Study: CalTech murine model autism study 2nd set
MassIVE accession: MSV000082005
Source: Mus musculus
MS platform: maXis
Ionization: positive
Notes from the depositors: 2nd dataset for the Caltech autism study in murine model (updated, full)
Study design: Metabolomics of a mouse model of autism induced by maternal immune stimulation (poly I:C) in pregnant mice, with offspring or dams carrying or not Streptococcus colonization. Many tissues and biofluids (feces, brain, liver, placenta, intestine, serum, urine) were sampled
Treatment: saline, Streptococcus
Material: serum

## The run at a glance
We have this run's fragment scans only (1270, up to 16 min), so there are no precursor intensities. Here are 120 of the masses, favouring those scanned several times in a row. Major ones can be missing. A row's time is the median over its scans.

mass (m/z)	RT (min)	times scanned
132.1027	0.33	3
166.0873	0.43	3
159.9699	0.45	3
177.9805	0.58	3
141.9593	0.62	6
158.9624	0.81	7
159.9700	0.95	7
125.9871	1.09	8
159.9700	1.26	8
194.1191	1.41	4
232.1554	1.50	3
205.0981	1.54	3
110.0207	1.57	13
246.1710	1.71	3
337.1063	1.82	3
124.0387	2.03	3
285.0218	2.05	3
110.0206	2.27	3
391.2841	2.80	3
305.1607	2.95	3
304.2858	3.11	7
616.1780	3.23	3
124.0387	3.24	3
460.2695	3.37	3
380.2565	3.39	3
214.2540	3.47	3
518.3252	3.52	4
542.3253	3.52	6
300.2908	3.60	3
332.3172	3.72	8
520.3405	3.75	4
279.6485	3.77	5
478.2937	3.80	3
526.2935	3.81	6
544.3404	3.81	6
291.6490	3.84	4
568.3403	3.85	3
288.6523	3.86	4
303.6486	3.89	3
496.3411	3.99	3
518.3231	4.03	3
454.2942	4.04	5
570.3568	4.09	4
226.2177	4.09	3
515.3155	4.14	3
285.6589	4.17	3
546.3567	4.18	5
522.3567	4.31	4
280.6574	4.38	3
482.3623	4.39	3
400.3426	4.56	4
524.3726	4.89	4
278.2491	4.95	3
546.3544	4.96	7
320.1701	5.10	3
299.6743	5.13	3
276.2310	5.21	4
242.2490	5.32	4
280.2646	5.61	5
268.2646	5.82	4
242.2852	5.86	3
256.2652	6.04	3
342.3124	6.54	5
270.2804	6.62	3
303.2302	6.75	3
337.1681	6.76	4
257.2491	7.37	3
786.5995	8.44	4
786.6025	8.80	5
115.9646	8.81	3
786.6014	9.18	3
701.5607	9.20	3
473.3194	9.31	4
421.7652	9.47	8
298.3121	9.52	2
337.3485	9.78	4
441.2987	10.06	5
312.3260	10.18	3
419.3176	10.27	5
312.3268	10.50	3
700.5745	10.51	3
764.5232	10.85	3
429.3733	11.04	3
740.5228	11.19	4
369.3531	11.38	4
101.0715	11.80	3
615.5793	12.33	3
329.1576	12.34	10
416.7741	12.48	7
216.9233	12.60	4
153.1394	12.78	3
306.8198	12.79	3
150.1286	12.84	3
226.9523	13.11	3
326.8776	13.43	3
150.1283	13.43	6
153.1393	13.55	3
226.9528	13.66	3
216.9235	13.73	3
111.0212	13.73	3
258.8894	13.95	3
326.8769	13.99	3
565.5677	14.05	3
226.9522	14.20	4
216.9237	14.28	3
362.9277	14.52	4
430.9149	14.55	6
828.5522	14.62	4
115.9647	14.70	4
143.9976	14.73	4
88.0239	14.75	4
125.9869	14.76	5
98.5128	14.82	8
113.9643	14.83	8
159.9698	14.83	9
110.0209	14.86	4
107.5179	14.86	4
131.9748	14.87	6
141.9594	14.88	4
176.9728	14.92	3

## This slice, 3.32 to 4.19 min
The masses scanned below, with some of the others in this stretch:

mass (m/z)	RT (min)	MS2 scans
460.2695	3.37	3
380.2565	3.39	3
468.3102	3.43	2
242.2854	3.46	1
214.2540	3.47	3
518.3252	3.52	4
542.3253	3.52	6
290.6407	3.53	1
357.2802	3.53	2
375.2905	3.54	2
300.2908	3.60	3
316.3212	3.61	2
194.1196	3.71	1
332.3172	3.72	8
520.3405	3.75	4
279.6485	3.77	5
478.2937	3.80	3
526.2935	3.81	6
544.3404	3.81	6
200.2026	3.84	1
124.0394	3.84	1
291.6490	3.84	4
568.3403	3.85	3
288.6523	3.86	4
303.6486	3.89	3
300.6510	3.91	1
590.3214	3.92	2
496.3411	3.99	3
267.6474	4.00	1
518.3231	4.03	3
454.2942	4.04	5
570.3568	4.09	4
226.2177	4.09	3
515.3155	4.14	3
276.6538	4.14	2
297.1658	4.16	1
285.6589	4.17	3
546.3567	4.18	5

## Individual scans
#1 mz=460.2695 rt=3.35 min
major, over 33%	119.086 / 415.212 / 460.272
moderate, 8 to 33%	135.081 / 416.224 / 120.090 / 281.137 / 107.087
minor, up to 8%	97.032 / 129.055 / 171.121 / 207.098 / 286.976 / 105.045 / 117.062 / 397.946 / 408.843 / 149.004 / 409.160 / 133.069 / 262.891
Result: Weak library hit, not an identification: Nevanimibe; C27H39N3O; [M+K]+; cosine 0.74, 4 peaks. No confident formula. Losses from the precursor: C2H7N to 415.212.

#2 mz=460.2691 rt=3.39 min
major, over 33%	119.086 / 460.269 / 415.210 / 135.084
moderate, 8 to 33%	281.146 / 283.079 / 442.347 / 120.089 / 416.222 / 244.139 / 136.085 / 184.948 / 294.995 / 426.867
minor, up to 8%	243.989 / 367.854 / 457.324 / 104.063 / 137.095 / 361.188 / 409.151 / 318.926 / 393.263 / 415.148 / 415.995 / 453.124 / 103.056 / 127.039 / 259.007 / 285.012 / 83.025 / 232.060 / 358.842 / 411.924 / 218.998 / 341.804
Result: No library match. No confident formula. Losses from the precursor: C2H7N to 415.210.

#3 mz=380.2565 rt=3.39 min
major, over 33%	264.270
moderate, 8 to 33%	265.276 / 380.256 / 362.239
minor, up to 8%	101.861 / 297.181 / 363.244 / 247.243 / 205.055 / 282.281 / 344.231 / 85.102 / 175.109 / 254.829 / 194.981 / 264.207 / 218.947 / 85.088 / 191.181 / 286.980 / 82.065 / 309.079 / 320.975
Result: Ion formula C18H39NO5P+; adduct and structure open. Much of the strong signal is not assigned to this ion.

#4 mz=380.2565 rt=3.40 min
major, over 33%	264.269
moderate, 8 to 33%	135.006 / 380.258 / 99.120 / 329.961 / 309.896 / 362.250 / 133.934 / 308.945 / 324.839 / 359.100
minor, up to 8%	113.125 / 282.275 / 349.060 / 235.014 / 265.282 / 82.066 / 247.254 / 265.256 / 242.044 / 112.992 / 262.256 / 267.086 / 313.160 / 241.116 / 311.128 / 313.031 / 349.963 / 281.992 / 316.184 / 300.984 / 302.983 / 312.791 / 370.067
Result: Ion formula C18H39NO5P+; adduct and structure open. Much of the strong signal is not assigned to this ion.

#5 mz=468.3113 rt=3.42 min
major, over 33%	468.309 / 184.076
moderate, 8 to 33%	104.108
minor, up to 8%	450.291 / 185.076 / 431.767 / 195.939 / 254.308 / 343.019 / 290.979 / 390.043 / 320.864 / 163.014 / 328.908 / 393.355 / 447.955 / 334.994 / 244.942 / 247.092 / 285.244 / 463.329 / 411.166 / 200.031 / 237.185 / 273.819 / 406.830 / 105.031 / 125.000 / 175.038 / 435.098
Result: Ion formula probably C22H47NO7P+. Likely class: Glycerophospholipids. A better scan would help confirm this.
Peak formulas, by exact mass:
  104.108 C5H14NO+
  184.076 C12H10NO+
  468.309 C22H47NO7P+ precursor

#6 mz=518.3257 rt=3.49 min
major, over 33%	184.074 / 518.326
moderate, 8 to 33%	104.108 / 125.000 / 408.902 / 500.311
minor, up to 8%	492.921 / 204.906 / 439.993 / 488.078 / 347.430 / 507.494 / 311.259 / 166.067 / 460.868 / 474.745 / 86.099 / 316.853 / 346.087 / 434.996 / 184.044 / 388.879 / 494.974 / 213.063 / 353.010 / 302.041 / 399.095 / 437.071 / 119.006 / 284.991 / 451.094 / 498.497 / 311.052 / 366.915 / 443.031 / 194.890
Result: lysophosphatidylcholine; LPC 18:3; C26H48NO7P; [M+H]+.
Peak formulas, by exact mass:
  104.108 C5H14NO+
  125.000 C2H6O4P+
  184.074 C5H15NO4P+
  311.259 C19H35O3+
  500.311 C26H47NO6P+
  518.326 C26H49NO7P+ precursor

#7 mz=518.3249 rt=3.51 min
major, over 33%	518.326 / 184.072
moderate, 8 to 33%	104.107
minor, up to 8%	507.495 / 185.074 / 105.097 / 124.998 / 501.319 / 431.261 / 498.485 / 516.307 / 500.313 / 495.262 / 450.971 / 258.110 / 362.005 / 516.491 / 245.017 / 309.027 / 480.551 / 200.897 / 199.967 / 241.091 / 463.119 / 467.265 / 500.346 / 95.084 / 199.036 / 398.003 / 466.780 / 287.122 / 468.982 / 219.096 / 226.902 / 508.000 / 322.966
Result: [M+H]+ of LPC 18:3, C26H48NO7P (rule-based lipid annotation).
Peak formulas, by exact mass:
  104.107 C5H14NO+
  199.036 C5H12O6P+
  258.110 C8H21NO6P+
  500.313 C26H47NO6P+
  518.326 C26H49NO7P+ precursor

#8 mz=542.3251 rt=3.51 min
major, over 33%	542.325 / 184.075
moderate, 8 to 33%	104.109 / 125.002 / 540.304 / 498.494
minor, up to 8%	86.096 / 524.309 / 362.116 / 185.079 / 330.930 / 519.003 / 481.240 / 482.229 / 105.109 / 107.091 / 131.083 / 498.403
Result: A weak lead: LPC 20:5, C28H48NO7P, [M+H]+. A better scan would help confirm this.
Peak formulas, by exact mass:
  86.096 C5H12N+
  184.075 C5H15NO4P+
  542.325 C28H49NO7P+ precursor

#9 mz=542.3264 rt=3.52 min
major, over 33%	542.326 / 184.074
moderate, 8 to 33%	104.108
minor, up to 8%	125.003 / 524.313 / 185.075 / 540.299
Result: [M+H]+ of LPC 20:5, C28H48NO7P (rule-based lipid annotation).
Peak formulas, by exact mass:
  104.108 C5H14NO+
  184.074 C5H15NO4P+
  524.313 C28H47NO6P+
  542.326 C28H49NO7P+ precursor

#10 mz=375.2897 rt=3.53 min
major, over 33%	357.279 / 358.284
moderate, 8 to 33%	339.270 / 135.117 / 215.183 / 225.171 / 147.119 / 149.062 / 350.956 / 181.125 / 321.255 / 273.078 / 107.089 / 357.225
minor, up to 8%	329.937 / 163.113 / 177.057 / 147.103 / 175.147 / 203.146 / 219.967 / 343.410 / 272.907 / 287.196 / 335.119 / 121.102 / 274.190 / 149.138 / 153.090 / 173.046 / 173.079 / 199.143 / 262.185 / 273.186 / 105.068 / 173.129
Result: Ion formula C24H39O3+; adduct and structure open. Likely class: Steroids and steroid derivatives.
Peak formulas, by exact mass:
  121.102 C9H13+
  135.117 C10H15+
  147.103 C7H15O3+
  153.090 C9H13O2+
  163.113 C11H15O+
  273.186 C18H25O2+
  339.270 C24H35O+
  357.279 C24H37O2+

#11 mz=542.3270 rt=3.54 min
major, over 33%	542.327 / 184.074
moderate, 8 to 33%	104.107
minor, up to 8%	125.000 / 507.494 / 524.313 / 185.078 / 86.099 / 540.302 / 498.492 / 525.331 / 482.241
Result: Level 3: LPC 20:5 | C28H48NO7P | [M+H]+. Double-bond position and branching are not determined.
Peak formulas, by exact mass:
  104.107 C5H14NO+
  125.000 C2H6O4P+
  184.074 C5H15NO4P+
  524.313 C28H47NO6P+
  542.327 C28H49NO7P+ precursor

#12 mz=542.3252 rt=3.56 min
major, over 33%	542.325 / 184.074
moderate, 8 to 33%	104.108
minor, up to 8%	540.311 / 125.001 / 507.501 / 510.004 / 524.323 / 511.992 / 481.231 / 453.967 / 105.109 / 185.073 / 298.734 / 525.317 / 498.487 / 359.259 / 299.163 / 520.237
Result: LPC 20:5, C28H48NO7P, [M+H]+; lysophosphatidylcholine by its class-specific fragments. The chain is known only by its carbons and double bonds.
Peak formulas, by exact mass:
  104.108 C5H14NO+
  125.001 C2H6O4P+
  184.074 C5H15NO4P+
  542.325 C28H49NO7P+ precursor

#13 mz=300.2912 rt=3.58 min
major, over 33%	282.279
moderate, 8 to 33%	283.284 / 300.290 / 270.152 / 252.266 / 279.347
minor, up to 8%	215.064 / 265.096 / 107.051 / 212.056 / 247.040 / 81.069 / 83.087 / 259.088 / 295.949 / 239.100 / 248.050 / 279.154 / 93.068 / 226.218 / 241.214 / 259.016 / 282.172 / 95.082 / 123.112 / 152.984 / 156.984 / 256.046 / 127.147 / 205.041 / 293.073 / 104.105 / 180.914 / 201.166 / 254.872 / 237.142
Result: Likely formula C18H37NO2 ([M+H]+, ion C18H38NO2+).
Peak formulas, by exact mass:
  81.069 C6H9+
  127.147 C9H19+
  226.218 C14H28NO+
  282.279 C18H36NO+
  300.290 C18H38NO2+ precursor

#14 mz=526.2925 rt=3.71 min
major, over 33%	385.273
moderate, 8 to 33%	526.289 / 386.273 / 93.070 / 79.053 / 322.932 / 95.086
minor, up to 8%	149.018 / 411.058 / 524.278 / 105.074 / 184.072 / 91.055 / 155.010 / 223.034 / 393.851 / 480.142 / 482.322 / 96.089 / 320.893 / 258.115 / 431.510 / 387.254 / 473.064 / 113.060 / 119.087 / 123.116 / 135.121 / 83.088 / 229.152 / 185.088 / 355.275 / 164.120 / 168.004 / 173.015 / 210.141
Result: Ion formula C27H45NO7P+; adduct and structure open.

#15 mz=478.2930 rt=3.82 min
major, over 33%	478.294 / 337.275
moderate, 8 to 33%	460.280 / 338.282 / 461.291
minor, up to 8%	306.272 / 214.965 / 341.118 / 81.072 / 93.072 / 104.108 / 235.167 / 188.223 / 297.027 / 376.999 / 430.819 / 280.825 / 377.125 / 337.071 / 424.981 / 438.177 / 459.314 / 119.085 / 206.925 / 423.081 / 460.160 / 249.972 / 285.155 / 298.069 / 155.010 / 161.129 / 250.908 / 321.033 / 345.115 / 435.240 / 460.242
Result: lysophosphatidylethanolamine; LPE 18:2; C23H44NO7P; [M+H]+.
Peak formulas, by exact mass:
  119.085 C9H11+
  337.275 C21H37O3+
  338.282 C17H41NO3P+
  460.280 C23H43NO6P+
  478.294 C23H45NO7P+ precursor

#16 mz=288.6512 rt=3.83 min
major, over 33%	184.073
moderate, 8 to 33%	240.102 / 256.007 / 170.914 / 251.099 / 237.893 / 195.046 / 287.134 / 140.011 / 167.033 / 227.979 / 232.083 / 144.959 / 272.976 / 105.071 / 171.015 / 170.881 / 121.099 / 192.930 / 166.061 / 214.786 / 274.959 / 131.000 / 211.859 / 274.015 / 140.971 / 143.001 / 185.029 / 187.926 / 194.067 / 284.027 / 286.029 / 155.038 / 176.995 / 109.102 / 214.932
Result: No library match. No confident formula.

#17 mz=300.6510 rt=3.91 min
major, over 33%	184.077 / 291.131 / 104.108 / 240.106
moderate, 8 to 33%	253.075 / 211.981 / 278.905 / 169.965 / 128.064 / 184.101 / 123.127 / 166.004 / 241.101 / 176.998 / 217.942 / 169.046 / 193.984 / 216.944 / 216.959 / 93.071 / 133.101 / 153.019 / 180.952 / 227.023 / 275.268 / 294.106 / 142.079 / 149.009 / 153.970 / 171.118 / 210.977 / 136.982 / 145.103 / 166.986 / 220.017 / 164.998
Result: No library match. No confident formula.

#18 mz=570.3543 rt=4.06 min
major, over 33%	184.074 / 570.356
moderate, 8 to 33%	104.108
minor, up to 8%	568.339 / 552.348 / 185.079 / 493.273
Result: Likely formula C30H52NO7P ([M+H]+, ion C30H53NO7P+). Likely class: Glycerophospholipids.
Peak formulas, by exact mass:
  104.108 C5H14NO+
  184.074 C5H15NO4P+
  493.273 C27H42O6P+
  552.348 C30H51NO6P+
  570.356 C30H53NO7P+ precursor

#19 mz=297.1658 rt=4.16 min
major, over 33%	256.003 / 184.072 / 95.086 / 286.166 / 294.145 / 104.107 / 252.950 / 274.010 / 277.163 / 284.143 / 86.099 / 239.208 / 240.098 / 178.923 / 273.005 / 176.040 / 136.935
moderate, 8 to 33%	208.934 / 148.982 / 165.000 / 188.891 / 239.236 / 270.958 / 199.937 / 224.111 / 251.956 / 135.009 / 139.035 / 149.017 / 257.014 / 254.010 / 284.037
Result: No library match. No confident formula.

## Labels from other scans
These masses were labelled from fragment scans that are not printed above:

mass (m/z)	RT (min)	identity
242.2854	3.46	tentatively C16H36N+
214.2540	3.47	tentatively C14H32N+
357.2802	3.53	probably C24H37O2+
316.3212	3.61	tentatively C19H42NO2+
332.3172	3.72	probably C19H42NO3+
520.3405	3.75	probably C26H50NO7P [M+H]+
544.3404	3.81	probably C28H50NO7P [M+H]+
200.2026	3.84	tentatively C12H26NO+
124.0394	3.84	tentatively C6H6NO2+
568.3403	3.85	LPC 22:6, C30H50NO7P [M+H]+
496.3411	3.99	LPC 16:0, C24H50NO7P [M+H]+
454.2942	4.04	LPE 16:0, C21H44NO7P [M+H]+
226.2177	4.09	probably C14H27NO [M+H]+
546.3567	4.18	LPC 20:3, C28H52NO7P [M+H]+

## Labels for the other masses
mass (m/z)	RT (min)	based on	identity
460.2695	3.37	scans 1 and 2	no label
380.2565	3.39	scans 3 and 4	probably C18H39NO5P+ (the spectrum may be mixed)
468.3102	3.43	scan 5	tentatively C22H47NO7P+
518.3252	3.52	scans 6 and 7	LPC 18:3, C26H48NO7P [M+H]+
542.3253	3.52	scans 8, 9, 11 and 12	LPC 20:5, C28H48NO7P [M+H]+
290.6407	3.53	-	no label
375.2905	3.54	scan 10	C24H39O3+
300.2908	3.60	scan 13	probably C18H37NO2 [M+H]+
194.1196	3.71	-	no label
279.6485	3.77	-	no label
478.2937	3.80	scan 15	LPE 18:2, C23H44NO7P [M+H]+
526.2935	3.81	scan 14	probably C27H45NO7P+
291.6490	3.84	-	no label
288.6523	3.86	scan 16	no label
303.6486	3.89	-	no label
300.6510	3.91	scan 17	no label
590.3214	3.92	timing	probably [M+Na]+ of the molecule that gives 568.3403 (LPC 22:6)
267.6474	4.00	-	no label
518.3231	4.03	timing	probably [M+Na]+ of the molecule that gives 496.3411 (LPC 16:0)
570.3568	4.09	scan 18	probably C30H52NO7P [M+H]+
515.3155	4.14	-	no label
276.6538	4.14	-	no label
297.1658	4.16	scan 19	no label
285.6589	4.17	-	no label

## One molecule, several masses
- At 3.85 min, 2 masses probably come from one molecule, LPC 22:6 (C30H50NO7P): 568.3403 [M+H]+ and 590.3214 [M+Na]+.
- At 3.99 min, 2 masses probably come from one molecule, LPC 16:0 (C24H50NO7P): 496.3411 [M+H]+ and 518.3231 [M+Na]+.